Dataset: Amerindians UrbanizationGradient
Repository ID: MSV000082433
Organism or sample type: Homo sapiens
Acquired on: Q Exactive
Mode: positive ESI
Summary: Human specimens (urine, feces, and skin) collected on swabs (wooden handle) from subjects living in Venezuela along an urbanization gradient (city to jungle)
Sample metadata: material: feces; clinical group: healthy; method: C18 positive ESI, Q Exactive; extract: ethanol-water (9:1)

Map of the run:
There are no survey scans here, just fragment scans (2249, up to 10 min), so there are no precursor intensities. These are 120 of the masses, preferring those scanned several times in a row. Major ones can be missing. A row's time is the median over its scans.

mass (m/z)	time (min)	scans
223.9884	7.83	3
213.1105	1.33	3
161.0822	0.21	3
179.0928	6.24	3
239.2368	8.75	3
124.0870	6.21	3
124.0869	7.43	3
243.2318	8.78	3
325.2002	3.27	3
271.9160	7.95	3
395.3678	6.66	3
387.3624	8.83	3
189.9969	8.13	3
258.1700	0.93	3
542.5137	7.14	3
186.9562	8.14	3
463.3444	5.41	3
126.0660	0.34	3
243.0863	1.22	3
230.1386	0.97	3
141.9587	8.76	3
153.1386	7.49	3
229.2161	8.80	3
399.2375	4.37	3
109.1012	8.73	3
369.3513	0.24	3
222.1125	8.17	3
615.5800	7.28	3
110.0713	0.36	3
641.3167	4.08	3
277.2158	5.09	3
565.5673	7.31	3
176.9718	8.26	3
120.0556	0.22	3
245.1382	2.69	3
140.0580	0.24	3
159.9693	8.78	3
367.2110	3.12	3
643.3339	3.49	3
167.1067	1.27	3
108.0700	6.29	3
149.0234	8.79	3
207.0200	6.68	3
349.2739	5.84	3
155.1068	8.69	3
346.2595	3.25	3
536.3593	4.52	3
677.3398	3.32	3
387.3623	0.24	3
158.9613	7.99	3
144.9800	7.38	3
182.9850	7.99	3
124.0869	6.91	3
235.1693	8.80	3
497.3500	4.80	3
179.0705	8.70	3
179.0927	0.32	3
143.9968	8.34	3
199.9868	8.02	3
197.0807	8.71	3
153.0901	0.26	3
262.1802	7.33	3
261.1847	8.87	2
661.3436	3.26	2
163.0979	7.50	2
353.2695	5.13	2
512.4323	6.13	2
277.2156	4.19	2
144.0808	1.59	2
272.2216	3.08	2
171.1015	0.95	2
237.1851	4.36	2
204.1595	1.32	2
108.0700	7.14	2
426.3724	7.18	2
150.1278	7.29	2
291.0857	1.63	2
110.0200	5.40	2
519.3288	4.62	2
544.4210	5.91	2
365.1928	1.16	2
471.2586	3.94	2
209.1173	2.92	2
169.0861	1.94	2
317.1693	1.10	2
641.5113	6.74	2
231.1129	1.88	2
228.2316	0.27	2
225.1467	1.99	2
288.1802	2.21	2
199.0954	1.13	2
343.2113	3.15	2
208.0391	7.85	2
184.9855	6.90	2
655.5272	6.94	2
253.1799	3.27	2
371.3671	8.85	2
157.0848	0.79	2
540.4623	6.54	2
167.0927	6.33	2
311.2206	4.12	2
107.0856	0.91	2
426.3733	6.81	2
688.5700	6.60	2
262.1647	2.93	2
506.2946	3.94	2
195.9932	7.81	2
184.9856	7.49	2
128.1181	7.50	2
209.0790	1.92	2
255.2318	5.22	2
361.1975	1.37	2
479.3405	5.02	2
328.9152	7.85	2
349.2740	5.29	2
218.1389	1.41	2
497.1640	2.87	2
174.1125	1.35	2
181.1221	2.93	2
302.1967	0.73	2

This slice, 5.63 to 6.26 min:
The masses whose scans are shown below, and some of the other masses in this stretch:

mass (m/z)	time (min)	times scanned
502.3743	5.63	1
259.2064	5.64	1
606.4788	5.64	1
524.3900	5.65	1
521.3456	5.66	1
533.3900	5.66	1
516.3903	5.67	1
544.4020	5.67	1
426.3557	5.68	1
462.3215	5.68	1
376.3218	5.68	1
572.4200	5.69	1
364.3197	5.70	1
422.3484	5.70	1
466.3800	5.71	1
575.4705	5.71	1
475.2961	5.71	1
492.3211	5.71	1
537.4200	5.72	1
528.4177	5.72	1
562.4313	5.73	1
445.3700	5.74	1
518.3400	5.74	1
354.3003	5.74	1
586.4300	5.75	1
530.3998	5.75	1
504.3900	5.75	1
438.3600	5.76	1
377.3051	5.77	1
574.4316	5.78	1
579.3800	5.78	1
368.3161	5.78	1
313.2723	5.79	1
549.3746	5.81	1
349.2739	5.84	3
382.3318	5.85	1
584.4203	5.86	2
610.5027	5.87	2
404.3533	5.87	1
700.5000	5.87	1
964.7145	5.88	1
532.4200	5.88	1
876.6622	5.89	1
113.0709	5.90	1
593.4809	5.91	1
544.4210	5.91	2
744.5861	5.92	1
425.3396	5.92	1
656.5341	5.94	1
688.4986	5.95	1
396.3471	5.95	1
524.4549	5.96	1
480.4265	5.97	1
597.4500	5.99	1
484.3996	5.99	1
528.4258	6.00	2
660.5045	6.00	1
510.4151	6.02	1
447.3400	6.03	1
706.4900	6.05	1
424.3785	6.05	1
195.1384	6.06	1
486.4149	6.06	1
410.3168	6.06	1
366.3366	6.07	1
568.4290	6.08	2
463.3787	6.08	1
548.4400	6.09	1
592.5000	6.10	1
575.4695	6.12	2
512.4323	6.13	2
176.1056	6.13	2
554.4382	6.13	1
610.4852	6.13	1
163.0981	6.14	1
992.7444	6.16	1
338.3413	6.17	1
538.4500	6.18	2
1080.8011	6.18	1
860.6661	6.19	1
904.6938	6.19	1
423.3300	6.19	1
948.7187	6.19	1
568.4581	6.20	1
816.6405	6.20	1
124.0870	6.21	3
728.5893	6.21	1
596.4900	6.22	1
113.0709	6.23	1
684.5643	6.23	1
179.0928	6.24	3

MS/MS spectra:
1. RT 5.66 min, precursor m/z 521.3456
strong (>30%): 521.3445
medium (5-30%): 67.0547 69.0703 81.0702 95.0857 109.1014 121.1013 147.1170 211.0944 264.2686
Best ion formula, uncertain: C28H50NaO7+.

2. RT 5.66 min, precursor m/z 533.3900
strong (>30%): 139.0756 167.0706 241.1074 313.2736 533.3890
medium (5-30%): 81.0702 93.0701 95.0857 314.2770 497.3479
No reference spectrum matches. No formula scored well. Fragments with one fitting formula: 95.0857 C7H11+, 93.0701 C7H9+, 81.0702 C6H9+.

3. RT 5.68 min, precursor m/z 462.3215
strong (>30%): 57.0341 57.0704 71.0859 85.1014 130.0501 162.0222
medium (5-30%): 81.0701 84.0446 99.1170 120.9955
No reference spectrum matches. No formula scored well. Fragments with one fitting formula: 130.0501 C5H8NO3+, 85.1014 C6H13+, 71.0859 C5H11+, 57.0704 C4H9+, 57.0341 C3H5O+.

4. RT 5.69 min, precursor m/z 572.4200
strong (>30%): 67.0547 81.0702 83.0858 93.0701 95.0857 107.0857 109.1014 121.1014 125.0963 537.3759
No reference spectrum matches. No formula scored well. Fragments with one fitting formula: 109.1014 C8H13+, 107.0857 C8H11+, 95.0857 C7H11+, 93.0701 C7H9+, 81.0702 C6H9+.

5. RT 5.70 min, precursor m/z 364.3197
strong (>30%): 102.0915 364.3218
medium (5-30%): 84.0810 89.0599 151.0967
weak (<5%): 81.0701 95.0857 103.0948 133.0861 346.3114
Best ion formula, uncertain: C23H42NO2+.

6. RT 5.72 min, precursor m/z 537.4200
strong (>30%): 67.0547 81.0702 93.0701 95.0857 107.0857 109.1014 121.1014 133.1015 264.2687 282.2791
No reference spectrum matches. No formula scored well. Fragments with one fitting formula: 109.1014 C8H13+, 95.0857 C7H11+, 93.0701 C7H9+, 81.0702 C6H9+, 67.0547 C5H7+.

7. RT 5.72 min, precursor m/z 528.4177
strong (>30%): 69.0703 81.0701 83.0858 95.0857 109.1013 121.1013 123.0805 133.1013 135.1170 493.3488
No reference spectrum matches. Formula candidates: C30H59NO4P+ 0.73. Top candidate: [M+H]+ of C30H58NO4P. Fragments with one fitting formula: 135.1170 C10H15+, 109.1013 C8H13+, 95.0857 C7H11+, 83.0858 C6H11+, 81.0701 C6H9+.

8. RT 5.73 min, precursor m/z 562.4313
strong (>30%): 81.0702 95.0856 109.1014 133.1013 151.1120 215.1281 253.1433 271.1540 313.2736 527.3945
Best ion formula, uncertain: C30H60NO8+.

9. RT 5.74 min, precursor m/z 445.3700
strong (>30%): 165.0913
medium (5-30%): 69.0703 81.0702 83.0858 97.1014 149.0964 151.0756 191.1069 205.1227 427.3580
Ion C29H49O3+, likely [M+H]+ of C29H48O3; structure open. Class: Prenol lipids.
Ranked candidates for C29H48O3 [M+H]+:
- Cc1c(C)c2c(c(C)c1O)CC(=O)C(C)(CCCC(C)CCCC(C)CCCC(C)C)O2 0.09
- Cc1c(C)c2c(c(C)c1O)CCC(C)(CCCC(C)CCCC(C)CCCC1(C)CO1)O2 (in silico) 0.07
- Cc1c(C)c2c(c(C)c1O)CCC(C)(CCCC(C)CCCC(C)CCC1OC1(C)C)O2 (in silico) 0.03
- other 0.81

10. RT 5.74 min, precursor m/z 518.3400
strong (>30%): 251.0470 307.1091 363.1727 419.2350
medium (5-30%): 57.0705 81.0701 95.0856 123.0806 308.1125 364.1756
Best ion formula, uncertain: C30H49NO4P+.

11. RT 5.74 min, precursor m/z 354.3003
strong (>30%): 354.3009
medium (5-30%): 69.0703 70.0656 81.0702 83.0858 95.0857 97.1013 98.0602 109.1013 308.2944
Ion formula C21H40NO3+; adduct and structure open.

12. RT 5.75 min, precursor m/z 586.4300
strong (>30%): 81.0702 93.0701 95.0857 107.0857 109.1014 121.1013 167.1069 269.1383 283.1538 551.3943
Best ion formula, uncertain: C32H60NO8+.

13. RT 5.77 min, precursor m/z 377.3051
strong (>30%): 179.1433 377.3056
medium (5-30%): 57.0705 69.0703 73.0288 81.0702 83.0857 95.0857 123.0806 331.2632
Ion formula C24H41O3+; adduct and structure open. Class: Fatty Acyls.

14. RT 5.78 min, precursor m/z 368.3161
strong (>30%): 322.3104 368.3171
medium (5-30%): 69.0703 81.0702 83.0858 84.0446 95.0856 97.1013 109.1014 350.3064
Ion formula C22H42NO3+; adduct and structure open.

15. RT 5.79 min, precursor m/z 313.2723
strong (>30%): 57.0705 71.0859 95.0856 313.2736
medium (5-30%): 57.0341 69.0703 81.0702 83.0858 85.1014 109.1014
Ion formula C19H37O3+; adduct and structure open. Class: Glycerolipids. May be an in-source fragment.

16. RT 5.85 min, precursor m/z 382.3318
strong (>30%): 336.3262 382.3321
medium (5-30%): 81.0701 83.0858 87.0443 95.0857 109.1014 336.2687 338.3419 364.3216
Ion C23H44NO3+, likely [M+H]+ of C23H43NO3; structure open.

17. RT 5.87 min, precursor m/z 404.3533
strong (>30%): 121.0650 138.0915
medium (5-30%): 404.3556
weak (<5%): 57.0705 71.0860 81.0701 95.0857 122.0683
Ion C26H46NO2+, likely [M+H]+ of C26H45NO2; structure open. Class: Phenols.

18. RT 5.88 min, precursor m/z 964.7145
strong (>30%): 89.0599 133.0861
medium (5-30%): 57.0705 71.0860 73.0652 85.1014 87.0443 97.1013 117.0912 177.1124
Ion C48H102NO17+, likely [M+NH4]+ of C48H98O17; structure open.

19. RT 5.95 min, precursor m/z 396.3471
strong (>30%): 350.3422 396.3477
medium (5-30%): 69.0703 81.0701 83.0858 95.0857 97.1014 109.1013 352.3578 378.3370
Ion C24H46NO3+, likely [M+H]+ of C24H45NO3; structure open.

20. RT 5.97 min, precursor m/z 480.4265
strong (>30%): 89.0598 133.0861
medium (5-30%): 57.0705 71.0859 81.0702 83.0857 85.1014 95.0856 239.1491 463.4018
Ion C26H58NO6+, likely [M+NH4]+ of C26H54O6; structure open. Class: Organooxygen compounds.
Ranked candidates for C26H54O6 [M+NH4]+:
- 2-[2-[2-[2-(2-hexadecoxyethoxy)ethoxy]ethoxy]ethoxy]ethanol, CCCCCCCCCCCCCCCCOCCOCCOCCOCCOCCO 0.48
- other 0.52

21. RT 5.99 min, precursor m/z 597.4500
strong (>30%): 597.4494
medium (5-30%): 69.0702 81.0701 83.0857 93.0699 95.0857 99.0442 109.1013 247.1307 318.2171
Ion C36H62NaO5+, likely [M+Na]+ of C36H62O5; structure open.

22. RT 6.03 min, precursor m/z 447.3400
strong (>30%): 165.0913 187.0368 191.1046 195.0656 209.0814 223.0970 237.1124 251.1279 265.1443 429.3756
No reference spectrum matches. No formula scored well.

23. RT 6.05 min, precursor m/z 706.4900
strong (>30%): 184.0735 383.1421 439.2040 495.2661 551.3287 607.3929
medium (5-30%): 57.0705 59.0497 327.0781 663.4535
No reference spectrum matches. No formula scored well. Fragments with one fitting formula: 59.0497 C3H7O+, 57.0705 C4H9+.

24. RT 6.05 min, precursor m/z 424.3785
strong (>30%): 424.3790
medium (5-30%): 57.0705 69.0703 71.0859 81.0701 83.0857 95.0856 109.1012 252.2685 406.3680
Ion formula C26H50NO3+; adduct and structure open.

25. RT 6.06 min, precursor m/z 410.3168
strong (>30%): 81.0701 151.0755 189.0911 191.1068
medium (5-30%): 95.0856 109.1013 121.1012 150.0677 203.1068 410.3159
Level 4: C28H42O2+.

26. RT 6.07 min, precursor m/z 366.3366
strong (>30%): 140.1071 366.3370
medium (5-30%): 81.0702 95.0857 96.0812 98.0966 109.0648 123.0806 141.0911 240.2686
Ion C23H44NO2+, likely [M+H]+ of C23H43NO2; structure open.

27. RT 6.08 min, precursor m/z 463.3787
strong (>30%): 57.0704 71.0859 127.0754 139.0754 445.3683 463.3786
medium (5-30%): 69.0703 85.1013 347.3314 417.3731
Ion formula C29H51O4+; adduct and structure open.

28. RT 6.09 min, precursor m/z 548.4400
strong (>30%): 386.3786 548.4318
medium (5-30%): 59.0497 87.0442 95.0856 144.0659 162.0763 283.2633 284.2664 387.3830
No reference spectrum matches. No formula scored well. Fragments with one fitting formula: 144.0659 C6H10NO3+, 95.0856 C7H11+, 87.0442 C4H7O2+, 59.0497 C3H7O+.

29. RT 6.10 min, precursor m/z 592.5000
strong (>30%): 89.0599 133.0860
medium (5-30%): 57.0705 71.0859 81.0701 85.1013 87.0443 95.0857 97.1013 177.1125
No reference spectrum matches. No formula scored well. Fragments with one fitting formula: 95.0857 C7H11+, 89.0599 C4H9O2+, 81.0701 C6H9+, 71.0859 C5H11+, 57.0705 C4H9+.

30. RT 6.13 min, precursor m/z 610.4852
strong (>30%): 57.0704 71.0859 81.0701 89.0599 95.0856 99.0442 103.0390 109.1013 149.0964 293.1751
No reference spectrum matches. No formula scored well. Fragments with one fitting formula: 109.1013 C8H13+, 103.0390 C4H7O3+, 95.0856 C7H11+, 89.0599 C4H9O2+, 81.0701 C6H9+.

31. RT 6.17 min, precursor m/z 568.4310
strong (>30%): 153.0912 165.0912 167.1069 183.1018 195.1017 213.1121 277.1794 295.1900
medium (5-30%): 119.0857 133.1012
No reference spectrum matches. Formula candidates: C31H58N3O6+ 0.32. Fragments with one fitting formula: 119.0857 C9H11+.

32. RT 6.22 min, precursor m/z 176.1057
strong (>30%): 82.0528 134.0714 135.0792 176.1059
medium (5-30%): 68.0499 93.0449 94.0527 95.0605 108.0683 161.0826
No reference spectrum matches. No formula scored well. Fragments with one fitting formula: 134.0714 C7H8N3+, 68.0499 C4H6N+.

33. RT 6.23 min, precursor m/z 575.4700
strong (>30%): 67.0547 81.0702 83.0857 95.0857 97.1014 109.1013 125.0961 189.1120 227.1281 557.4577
Ion C36H63O5+, likely [M+H]+ of C36H62O5; structure open.

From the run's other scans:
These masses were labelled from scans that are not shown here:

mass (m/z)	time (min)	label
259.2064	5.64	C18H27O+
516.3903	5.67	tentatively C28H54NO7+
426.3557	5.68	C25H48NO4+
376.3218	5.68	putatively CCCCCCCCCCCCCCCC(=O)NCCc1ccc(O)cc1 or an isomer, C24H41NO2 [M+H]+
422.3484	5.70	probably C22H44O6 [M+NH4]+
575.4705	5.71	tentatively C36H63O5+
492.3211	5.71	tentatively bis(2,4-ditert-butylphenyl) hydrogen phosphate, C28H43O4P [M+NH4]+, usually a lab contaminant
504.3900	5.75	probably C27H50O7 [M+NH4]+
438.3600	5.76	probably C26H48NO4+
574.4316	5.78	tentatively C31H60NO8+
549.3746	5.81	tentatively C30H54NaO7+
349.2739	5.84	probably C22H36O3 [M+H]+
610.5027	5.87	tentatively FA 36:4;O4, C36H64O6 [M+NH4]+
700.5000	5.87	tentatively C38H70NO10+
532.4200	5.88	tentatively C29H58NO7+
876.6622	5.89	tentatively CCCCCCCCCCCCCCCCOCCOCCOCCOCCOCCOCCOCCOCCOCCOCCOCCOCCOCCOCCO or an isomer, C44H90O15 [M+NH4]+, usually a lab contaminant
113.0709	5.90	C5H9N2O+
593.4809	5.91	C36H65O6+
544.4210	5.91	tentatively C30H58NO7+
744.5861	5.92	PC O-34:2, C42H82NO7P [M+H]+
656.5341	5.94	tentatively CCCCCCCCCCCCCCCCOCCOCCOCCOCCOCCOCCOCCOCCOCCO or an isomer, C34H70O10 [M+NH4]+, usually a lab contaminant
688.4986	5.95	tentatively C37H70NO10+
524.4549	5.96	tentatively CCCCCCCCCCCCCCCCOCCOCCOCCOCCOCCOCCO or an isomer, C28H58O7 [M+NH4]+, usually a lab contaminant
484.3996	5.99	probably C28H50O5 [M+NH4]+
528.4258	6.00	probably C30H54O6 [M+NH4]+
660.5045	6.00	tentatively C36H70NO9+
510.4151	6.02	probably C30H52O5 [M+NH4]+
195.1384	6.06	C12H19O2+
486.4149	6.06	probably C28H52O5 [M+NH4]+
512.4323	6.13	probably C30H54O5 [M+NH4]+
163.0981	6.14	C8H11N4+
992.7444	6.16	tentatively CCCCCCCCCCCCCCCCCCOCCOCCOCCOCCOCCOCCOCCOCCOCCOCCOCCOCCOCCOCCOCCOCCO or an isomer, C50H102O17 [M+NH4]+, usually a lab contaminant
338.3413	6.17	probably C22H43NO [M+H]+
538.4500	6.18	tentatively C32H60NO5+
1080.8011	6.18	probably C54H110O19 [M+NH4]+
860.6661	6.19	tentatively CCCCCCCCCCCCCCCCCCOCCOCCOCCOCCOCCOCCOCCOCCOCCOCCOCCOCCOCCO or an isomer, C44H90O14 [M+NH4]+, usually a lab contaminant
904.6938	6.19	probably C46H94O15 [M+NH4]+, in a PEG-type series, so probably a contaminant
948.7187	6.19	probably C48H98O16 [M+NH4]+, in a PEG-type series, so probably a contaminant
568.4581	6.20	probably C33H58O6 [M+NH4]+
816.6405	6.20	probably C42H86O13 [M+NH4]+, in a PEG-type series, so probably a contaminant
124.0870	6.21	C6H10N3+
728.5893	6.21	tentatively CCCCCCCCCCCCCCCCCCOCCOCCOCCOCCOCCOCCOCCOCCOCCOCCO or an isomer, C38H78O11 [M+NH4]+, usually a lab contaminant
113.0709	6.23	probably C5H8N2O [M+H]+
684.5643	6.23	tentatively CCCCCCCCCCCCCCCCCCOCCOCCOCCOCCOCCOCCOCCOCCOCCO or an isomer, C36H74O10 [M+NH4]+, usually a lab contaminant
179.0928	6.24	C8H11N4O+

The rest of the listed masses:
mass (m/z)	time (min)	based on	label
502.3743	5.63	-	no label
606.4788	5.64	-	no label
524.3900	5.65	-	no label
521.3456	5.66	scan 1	tentatively C28H50NaO7+
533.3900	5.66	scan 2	no label
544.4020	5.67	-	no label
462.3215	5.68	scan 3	no label
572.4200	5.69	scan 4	no label
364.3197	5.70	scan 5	tentatively C23H42NO2+
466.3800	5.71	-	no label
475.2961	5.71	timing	probably [M+H]+ of the molecule that gives 492.3211 (C28H43O4P), usually a lab contaminant
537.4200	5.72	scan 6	no label
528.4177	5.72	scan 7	no label
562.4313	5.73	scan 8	tentatively C30H60NO8+
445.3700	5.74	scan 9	probably C29H48O3 [M+H]+
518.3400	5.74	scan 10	tentatively C30H49NO4P+
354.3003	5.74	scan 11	C21H40NO3+
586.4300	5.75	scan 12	tentatively C32H60NO8+
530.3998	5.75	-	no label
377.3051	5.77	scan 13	C24H41O3+
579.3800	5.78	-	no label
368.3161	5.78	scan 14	C22H42NO3+
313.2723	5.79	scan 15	C19H37O3+
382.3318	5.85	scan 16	probably C23H43NO3 [M+H]+
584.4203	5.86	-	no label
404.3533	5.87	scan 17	probably C26H45NO2 [M+H]+
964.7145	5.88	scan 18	probably C48H98O17 [M+NH4]+
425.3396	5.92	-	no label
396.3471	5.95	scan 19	probably C24H45NO3 [M+H]+
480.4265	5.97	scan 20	probably C26H54O6 [M+NH4]+
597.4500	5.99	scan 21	probably C36H62O5 [M+Na]+
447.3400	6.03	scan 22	no label
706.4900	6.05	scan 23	no label
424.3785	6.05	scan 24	C26H50NO3+
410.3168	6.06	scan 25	C28H42O2+
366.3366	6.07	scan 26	probably C23H43NO2 [M+H]+
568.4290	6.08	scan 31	no label
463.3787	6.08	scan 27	C29H51O4+
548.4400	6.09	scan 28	no label
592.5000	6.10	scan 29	no label
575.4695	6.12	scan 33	probably C36H62O5 [M+H]+
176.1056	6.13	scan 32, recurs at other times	no label (perhaps background, or a peak's tail)
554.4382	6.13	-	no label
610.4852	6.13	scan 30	no label
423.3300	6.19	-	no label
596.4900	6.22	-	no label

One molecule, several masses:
- At 5.71 min, 2 masses probably come from one molecule, tentatively bis(2,4-ditert-butylphenyl) hydrogen phosphate (C28H43O4P), usually a lab contaminant: 492.3211 [M+NH4]+ and 475.2961 [M+H]+.